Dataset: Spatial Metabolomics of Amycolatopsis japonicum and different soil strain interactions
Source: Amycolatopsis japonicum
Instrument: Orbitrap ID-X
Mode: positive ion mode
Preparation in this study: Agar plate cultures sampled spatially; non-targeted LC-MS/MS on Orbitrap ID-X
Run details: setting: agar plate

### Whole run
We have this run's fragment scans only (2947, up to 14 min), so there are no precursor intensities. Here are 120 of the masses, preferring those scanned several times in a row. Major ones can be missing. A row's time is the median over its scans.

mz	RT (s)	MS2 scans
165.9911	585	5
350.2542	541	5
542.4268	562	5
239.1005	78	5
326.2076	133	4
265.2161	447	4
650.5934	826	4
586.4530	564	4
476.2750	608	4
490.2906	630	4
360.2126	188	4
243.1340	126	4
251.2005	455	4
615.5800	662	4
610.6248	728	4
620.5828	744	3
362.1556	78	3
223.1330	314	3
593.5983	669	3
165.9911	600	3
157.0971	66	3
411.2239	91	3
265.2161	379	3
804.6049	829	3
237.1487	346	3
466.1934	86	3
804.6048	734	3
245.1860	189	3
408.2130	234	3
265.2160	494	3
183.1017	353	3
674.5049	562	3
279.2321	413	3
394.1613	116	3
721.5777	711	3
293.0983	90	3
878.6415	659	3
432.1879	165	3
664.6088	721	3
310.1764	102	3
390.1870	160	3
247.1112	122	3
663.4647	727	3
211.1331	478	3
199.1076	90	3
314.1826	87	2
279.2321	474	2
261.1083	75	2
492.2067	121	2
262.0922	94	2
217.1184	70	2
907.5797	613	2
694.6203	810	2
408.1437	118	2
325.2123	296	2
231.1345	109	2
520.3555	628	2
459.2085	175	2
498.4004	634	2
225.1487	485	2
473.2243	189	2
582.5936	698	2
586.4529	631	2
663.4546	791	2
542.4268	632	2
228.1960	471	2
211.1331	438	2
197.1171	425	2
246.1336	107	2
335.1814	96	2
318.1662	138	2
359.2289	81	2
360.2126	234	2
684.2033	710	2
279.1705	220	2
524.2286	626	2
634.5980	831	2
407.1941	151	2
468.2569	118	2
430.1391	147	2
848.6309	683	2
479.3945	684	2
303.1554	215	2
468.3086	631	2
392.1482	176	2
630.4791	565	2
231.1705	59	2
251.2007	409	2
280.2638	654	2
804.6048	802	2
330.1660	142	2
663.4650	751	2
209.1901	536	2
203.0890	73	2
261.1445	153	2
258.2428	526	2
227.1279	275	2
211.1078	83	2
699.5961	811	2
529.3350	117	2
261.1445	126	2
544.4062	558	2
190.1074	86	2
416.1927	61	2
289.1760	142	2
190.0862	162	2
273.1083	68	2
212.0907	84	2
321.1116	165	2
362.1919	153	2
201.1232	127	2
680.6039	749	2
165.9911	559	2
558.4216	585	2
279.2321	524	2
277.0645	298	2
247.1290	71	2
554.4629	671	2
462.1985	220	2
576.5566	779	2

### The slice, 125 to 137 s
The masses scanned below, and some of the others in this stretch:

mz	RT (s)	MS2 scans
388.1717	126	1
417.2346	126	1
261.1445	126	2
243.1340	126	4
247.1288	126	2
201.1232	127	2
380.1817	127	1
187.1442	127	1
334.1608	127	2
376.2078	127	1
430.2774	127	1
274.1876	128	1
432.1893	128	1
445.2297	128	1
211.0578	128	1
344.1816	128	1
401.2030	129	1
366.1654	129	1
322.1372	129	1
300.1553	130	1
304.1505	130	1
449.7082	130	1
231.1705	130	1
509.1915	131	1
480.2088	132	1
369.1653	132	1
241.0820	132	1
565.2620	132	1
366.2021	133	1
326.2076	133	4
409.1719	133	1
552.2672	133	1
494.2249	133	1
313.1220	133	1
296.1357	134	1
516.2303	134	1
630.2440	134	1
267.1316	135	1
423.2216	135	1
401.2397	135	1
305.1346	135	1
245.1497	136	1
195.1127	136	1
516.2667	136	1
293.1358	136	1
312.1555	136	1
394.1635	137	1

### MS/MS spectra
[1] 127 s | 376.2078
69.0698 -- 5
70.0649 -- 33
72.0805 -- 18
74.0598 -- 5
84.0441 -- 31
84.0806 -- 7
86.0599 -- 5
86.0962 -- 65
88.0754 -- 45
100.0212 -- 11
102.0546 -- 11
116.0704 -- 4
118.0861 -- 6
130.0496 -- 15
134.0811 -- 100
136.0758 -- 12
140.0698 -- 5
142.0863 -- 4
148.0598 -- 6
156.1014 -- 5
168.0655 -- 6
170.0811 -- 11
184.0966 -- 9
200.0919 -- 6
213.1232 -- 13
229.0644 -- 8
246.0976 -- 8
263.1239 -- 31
Likely formula C16H29N3O7 ([M+H]+, ion C16H30N3O7+).

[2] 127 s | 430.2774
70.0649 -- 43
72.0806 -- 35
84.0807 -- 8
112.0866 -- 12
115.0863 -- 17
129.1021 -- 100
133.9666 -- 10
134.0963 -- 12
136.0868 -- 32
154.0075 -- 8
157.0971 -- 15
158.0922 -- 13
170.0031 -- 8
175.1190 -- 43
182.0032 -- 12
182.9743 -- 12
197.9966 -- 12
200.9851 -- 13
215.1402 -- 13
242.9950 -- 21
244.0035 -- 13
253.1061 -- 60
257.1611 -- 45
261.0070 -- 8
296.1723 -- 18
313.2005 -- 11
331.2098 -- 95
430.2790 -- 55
Fragment formulas: 257.1611 C11H21N4O3+, 253.1061 C13H17O5+, 175.1190 C6H15N4O2+, 129.1021 C6H13N2O+, 72.0806 C4H10N+, 70.0649 C4H8N+. Likely formula C18H35N7O5 ([M+H]+, ion C18H36N7O5+).

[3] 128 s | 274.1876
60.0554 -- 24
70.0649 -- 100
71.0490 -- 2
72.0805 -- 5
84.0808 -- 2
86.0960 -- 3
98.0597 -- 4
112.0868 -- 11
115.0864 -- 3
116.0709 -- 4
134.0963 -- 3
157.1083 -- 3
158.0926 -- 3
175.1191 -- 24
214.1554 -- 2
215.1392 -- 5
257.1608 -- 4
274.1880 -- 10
Likely formula C11H23N5O3 ([M+H]+, ion C11H24N5O3+). Class: Carboxylic acids and derivatives.
Structure candidates for C11H23N5O3 [M+H]+, most likely first:
Arg-Val, CC(C)C(NC(=O)C(N)CCCNC(=N)N)C(=O)O, p=0.20
something else, p=0.80

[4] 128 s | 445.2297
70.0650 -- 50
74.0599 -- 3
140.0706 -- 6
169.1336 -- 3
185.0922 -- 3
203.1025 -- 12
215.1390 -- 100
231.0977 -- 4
Likely formula C19H32N4O8 ([M+H]+, ion C19H33N4O8+). Class: Polypeptides.
Structure candidates for C19H32N4O8 [M+H]+, most likely first:
CC(C)C(NC(=O)C1CCCN1C(=O)C(CCC(=O)O)NC(=O)C(N)C(C)O)C(=O)O (in silico), p=0.16
something else, p=0.84

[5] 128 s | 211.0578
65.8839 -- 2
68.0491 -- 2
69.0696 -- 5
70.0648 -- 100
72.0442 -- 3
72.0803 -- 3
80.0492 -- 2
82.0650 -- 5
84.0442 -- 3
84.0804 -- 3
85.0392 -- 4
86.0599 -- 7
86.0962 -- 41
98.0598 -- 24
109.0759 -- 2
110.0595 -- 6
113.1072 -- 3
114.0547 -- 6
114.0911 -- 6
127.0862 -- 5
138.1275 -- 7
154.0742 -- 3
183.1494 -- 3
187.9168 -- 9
Small ions: 69.0696 C5H9+.

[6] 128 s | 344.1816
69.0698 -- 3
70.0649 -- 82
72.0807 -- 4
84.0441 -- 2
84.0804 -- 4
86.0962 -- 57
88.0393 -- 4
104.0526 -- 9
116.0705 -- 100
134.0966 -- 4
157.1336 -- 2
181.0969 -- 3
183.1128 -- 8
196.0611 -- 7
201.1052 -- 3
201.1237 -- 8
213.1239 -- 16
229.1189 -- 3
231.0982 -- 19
Peaks explained: 231.0982 C9H15N2O5+, 213.1239 C10H17N2O3+, 183.1128 C9H15N2O2+, 116.0705 C5H10NO2+, 86.0962 C5H12N+, 70.0649 C4H8N+. Likely formula C15H25N3O6 ([M+H]+, ion C15H26N3O6+). Class: Polypeptides.
Structure candidates for C15H25N3O6 [M+H]+, most likely first:
Ile-Asp-Pro, CCC(C)C(N)C(=O)NC(CC(=O)O)C(=O)N1CCCC1C(=O)O, p=0.49
Leu-Asp-Pro, CC(C)CC(N)C(=O)NC(CC(=O)O)C(=O)N1CCCC1C(=O)O, p=0.11
something else, p=0.40

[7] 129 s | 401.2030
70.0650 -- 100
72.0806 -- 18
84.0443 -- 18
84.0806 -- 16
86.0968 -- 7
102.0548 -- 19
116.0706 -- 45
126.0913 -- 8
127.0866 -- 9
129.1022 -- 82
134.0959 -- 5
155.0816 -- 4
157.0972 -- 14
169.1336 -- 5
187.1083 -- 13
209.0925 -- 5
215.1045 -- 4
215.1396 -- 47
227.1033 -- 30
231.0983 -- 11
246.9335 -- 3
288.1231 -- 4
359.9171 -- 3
Likely formula C17H28N4O7 ([M+H]+, ion C17H29N4O7+). Class: Polypeptides.
Structure candidates for C17H28N4O7 [M+H]+, most likely first:
CC(C)C(NC(=O)C1CCCN1C(=O)C(CCC(=O)O)NC(=O)CN)C(=O)O (in silico), p=0.13
something else, p=0.87

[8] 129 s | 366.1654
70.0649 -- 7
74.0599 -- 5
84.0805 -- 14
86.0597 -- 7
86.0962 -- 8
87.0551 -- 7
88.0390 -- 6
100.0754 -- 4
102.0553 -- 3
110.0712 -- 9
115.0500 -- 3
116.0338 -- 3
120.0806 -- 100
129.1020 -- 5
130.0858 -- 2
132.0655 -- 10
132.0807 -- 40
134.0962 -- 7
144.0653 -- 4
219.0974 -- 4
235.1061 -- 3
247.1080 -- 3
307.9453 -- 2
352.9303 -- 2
Ion formula probably C17H24N3O6+. A better scan would help confirm this.
Structure candidates for C17H23N3O6 [M+H]+, most likely first:
CC(NC(=O)CCC(NC(=O)C(N)Cc1ccccc1)C(=O)O)C(=O)O (in silico), p=0.10
something else, p=0.90

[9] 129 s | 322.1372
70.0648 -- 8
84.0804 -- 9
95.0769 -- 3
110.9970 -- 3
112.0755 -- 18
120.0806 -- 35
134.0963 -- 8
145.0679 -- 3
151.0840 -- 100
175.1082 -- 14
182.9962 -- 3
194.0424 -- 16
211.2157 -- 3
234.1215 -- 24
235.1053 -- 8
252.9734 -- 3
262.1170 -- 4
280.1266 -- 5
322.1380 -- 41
Peaks explained: 234.1215 C10H17N3NaO2+, 151.0840 C6H12N2NaO+, 120.0806 C8H10N+. Likely formula C13H21N3O5 ([M+Na]+, ion C13H21N3NaO5+). Class: Carboxylic acids and derivatives.

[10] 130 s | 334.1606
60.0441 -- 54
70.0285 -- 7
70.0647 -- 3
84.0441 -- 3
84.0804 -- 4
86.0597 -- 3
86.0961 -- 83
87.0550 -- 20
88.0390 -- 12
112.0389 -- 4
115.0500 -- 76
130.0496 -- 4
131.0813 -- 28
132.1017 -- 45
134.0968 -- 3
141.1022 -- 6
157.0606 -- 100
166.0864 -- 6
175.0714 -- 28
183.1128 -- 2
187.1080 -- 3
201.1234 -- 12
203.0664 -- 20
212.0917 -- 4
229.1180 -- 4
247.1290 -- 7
Fragments: 157.0606 C6H9N2O3+, 132.1017 C6H14NO2+, 131.0813 C5H11N2O2+, 115.0500 C4H7N2O2+, 86.0961 C5H12N+, 60.0441 C2H6NO+. [M+H]+ of C13H23N3O7; a weak lead is Ser-Asp-Leu, CC(C)CC(NC(=O)C(CC(=O)O)NC(=O)C(N)CO)C(=O)O or something close to it. Class: Polypeptides.
Structure candidates for C13H23N3O7 [M+H]+, most likely first:
Ser-Asp-Leu, CC(C)CC(NC(=O)C(CC(=O)O)NC(=O)C(N)CO)C(=O)O, p=0.23
Ser-Asp-Ile, CCC(C)C(NC(=O)C(CC(=O)O)NC(=O)C(N)CO)C(=O)O, p=0.08
something else, p=0.69

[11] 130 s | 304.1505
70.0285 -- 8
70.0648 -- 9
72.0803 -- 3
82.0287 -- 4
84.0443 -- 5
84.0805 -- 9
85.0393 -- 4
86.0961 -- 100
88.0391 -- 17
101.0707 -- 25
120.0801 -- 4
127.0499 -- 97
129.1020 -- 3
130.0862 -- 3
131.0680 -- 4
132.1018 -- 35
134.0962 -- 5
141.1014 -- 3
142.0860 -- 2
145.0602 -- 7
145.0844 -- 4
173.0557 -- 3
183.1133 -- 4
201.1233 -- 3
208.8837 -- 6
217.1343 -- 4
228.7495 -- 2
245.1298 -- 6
Peaks explained: 127.0499 C5H7N2O2+, 86.0961 C5H12N+. Likely formula C12H21N3O6 ([M+H]+, ion C12H22N3O6+).
Structure candidates for C12H21N3O6 [M+H]+, most likely first:
Gly-Asp-Leu, CC(C)CC(NC(=O)C(CC(=O)O)NC(=O)CN)C(=O)O, p=0.11
Gly-Asp-Ile, CCC(C)C(NC(=O)C(CC(=O)O)NC(=O)CN)C(=O)O, p=0.11
something else, p=0.78

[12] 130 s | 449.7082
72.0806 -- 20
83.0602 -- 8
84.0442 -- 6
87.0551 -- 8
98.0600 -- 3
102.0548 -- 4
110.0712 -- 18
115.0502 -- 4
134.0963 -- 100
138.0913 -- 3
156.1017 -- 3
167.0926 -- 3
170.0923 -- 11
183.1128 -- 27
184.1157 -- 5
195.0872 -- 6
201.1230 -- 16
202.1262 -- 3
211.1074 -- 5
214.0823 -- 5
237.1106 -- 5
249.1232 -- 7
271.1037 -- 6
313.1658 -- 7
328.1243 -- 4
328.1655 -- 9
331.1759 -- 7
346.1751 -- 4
Small ions: 170.0923 C7H12N3O2+, 134.0963 C9H12N+, 110.0712 C5H8N3+, 83.0602 C4H7N2+, 72.0806 C4H10N+. Commonly read as 110.0712 (histidine immonium), though other structures fit.

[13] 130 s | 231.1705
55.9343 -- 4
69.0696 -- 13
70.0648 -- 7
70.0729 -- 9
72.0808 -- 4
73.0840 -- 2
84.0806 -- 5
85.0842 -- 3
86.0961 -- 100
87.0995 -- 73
Assigned ions: 86.0961 C5H12N+, 69.0696 C5H9+. [M+H]+ of C11H22N2O3; a weak lead is H-Ile-Val-OH, CCC(C)C(N)C(=O)NC(C(=O)O)C(C)C or something close to it. Class: Carboxylic acids and derivatives.
Structure candidates for C11H22N2O3 [M+H]+, most likely first:
H-Ile-Val-OH, CCC(C)C(N)C(=O)NC(C(=O)O)C(C)C, p=0.10
something else, p=0.90

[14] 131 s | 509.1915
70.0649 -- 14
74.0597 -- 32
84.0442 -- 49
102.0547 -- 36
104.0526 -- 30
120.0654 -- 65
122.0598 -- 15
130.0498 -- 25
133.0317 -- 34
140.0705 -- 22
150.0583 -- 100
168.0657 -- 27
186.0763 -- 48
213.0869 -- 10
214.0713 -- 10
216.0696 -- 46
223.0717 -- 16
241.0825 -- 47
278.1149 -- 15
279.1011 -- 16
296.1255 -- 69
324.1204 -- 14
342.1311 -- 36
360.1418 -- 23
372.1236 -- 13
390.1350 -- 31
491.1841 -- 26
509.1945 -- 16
Likely formula C19H32N4O10S ([M+H]+, ion C19H33N4O10S+). Class: Carboxylic acids and derivatives.

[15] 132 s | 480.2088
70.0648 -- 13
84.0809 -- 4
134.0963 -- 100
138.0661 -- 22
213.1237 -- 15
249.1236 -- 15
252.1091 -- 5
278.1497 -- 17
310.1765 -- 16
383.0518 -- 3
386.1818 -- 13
Candidate ion formulas, none certain: C21H30N5O8+ 0.13. Small ions: 138.0661 C6H8N3O+, 134.0963 C9H12N+, 70.0648 C4H8N+.

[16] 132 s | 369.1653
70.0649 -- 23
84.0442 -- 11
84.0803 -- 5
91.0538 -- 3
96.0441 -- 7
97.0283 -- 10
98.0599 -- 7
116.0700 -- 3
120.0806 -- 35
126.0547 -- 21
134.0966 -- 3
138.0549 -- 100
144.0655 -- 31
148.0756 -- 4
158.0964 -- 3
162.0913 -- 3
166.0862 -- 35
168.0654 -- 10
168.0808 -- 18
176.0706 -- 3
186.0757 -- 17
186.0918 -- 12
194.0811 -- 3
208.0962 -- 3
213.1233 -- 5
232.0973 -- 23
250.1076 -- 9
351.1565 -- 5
Likely formula C17H24N2O7 ([M+H]+, ion C17H25N2O7+).

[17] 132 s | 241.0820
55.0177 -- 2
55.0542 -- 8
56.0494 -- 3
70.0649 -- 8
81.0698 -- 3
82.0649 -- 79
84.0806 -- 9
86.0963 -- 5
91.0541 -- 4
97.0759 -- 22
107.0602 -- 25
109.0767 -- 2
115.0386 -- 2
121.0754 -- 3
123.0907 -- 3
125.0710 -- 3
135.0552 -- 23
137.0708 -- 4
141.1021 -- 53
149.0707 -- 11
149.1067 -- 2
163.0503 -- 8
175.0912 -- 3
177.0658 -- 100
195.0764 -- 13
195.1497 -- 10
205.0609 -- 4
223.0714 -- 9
The ion is C10H13N2O5+.

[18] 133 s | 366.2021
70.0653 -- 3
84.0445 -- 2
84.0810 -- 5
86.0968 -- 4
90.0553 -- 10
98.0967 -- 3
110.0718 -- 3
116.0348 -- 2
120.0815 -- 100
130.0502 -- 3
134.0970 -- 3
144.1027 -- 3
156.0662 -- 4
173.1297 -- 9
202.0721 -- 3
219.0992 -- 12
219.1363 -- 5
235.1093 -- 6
Ion formula probably C18H28N3O5+.
Structure candidates for C18H27N3O5 [M+H]+, most likely first:
Phe-Ser-Ile, CCC(C)C(NC(=O)C(CO)NC(=O)C(N)Cc1ccccc1)C(=O)O, p=0.05
Phe-Ile-Ser, CCC(C)C(NC(=O)C(N)Cc1ccccc1)C(=O)NC(CO)C(=O)O, p=0.04
Phe-Ser-Leu, CC(C)CC(NC(=O)C(CO)NC(=O)C(N)Cc1ccccc1)C(=O)O, p=0.04
Phe-Thr-Val, CC(C)C(NC(=O)C(NC(=O)C(N)Cc1ccccc1)C(C)O)C(=O)O, p=0.03
something else, p=0.84

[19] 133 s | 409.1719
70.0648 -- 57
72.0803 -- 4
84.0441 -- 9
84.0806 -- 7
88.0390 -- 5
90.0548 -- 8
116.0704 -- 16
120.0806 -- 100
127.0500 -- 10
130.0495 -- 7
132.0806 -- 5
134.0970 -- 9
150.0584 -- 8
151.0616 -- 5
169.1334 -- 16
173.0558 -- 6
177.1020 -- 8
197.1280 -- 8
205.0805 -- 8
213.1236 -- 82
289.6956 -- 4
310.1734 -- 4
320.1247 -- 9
Likely formula C18H24N4O7 ([M+H]+, ion C18H25N4O7+). Class: Polypeptides.
Structure candidates for C18H24N4O7 [M+H]+, most likely first:
CC(NC(=O)C(CC(=O)O)NC(=O)CNC(=O)C(N)Cc1ccccc1)C(=O)O (in silico), p=0.20
something else, p=0.80

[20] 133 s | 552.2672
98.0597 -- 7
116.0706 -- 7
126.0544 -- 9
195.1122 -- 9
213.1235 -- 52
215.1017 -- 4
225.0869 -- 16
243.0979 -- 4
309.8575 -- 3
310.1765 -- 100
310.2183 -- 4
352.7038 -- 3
Small ions: 126.0544 C6H8NO2+, 116.0706 C5H10NO2+, 98.0597 C5H8NO+.

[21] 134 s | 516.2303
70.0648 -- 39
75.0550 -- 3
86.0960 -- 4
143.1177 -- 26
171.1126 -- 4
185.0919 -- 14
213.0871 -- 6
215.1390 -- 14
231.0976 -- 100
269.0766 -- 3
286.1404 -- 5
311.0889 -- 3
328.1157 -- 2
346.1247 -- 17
Likely formula C21H33N5O10 ([M+H]+, ion C21H34N5O10+).

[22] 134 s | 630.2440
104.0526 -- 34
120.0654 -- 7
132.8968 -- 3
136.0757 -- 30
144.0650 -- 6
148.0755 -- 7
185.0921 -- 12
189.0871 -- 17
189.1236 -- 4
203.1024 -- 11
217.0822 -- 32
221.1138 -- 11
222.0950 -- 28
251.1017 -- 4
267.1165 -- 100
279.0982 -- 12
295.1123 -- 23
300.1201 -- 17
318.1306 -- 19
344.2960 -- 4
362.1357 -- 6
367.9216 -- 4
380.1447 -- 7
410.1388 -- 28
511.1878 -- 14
Assigned product ions: 217.0822 C8H13N2O5+, 104.0526 C4H10NS+. Likely formula C26H39N5O11S ([M+H]+, ion C26H40N5O11S+). Class: Polypeptides.
Structure candidates for C26H39N5O11S [M+H]+, most likely first:
CSCCC(N)C(=O)NC(Cc1ccc(O)cc1)C(=O)NC(CC(=O)O)C(=O)NC(C(=O)NC(C(=O)O)C(C)O)C(C)O (in silico), p=0.12
something else, p=0.88

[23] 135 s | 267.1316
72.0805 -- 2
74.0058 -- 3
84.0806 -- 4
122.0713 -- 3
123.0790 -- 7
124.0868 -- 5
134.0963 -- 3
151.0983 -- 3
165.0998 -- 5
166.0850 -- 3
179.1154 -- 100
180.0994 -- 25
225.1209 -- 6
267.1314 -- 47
Likely formula C11H20N2O4 ([M+Na]+, ion C11H20N2NaO4+). Class: Carboxylic acids and derivatives.
Structure candidates for C11H20N2O4 [M+Na]+, most likely first:
CC(=O)NCCCCCC(NC(C)=O)C(=O)O (in silico), p=0.08
CC(=O)NC(CCCCN(C)C(C)=O)C(=O)O (in silico), p=0.07
something else, p=0.85

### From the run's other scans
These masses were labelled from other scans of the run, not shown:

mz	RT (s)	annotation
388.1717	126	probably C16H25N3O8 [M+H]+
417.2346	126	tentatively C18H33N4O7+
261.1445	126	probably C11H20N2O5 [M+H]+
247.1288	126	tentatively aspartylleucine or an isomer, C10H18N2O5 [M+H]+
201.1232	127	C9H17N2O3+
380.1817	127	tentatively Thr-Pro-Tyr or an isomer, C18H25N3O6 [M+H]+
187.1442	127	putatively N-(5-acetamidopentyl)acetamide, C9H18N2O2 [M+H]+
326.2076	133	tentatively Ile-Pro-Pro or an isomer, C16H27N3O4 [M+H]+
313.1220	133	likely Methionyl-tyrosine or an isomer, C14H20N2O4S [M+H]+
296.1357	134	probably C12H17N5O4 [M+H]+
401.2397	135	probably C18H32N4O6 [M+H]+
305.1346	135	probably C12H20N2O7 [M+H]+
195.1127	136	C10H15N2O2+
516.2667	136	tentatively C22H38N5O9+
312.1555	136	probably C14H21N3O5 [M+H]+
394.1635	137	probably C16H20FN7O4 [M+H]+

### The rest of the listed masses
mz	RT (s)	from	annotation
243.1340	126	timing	probably [M+H-H2O]+ of the molecule that gives 261.1445 (C11H20N2O5)
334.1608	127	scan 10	tentatively Ser-Asp-Leu or an isomer, C13H23N3O7 [M+H]+
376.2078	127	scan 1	probably C16H29N3O7 [M+H]+
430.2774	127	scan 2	probably C18H35N7O5 [M+H]+
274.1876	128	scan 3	probably C11H23N5O3 [M+H]+
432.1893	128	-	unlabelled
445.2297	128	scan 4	probably C19H32N4O8 [M+H]+
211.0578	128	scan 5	unlabelled
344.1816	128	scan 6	probably C15H25N3O6 [M+H]+
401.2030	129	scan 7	probably C17H28N4O7 [M+H]+
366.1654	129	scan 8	tentatively C17H24N3O6+
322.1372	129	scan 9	probably C13H21N3O5 [M+Na]+
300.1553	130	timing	probably [M+H]+ of the molecule that gives 322.1372 (C13H21N3O5)
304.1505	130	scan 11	probably C12H21N3O6 [M+H]+
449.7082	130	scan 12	unlabelled
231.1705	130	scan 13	tentatively H-Ile-Val-OH or an isomer, C11H22N2O3 [M+H]+
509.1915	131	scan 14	probably C19H32N4O10S [M+H]+
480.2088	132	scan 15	unlabelled
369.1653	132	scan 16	probably C17H24N2O7 [M+H]+
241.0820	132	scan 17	C10H13N2O5+
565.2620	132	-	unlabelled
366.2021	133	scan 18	tentatively C18H28N3O5+
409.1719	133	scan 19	probably C18H24N4O7 [M+H]+
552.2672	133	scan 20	unlabelled
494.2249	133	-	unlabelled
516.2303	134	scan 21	probably C21H33N5O10 [M+H]+
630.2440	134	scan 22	probably C26H39N5O11S [M+H]+
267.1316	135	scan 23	probably C11H20N2O4 [M+Na]+
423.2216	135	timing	probably [M+Na]+ of the molecule that gives 401.2397 (C18H32N4O6)
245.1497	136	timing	probably [M+H]+ of the molecule that gives 267.1316 (C11H20N2O4)
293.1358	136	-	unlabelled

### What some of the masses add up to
- At 126 s, 2 masses probably come from one molecule, C11H20N2O5: 261.1445 [M+H]+ and 243.1340 [M+H-H2O]+.
- At 129 s, 2 masses probably come from one molecule, C13H21N3O5: 322.1372 [M+Na]+ and 300.1553 [M+H]+.
- At 135 s, 2 masses probably come from one molecule, C11H20N2O4: 267.1316 [M+Na]+ and 245.1497 [M+H]+.
- At 135 s, 2 masses probably come from one molecule, C18H32N4O6: 401.2397 [M+H]+ and 423.2216 [M+Na]+.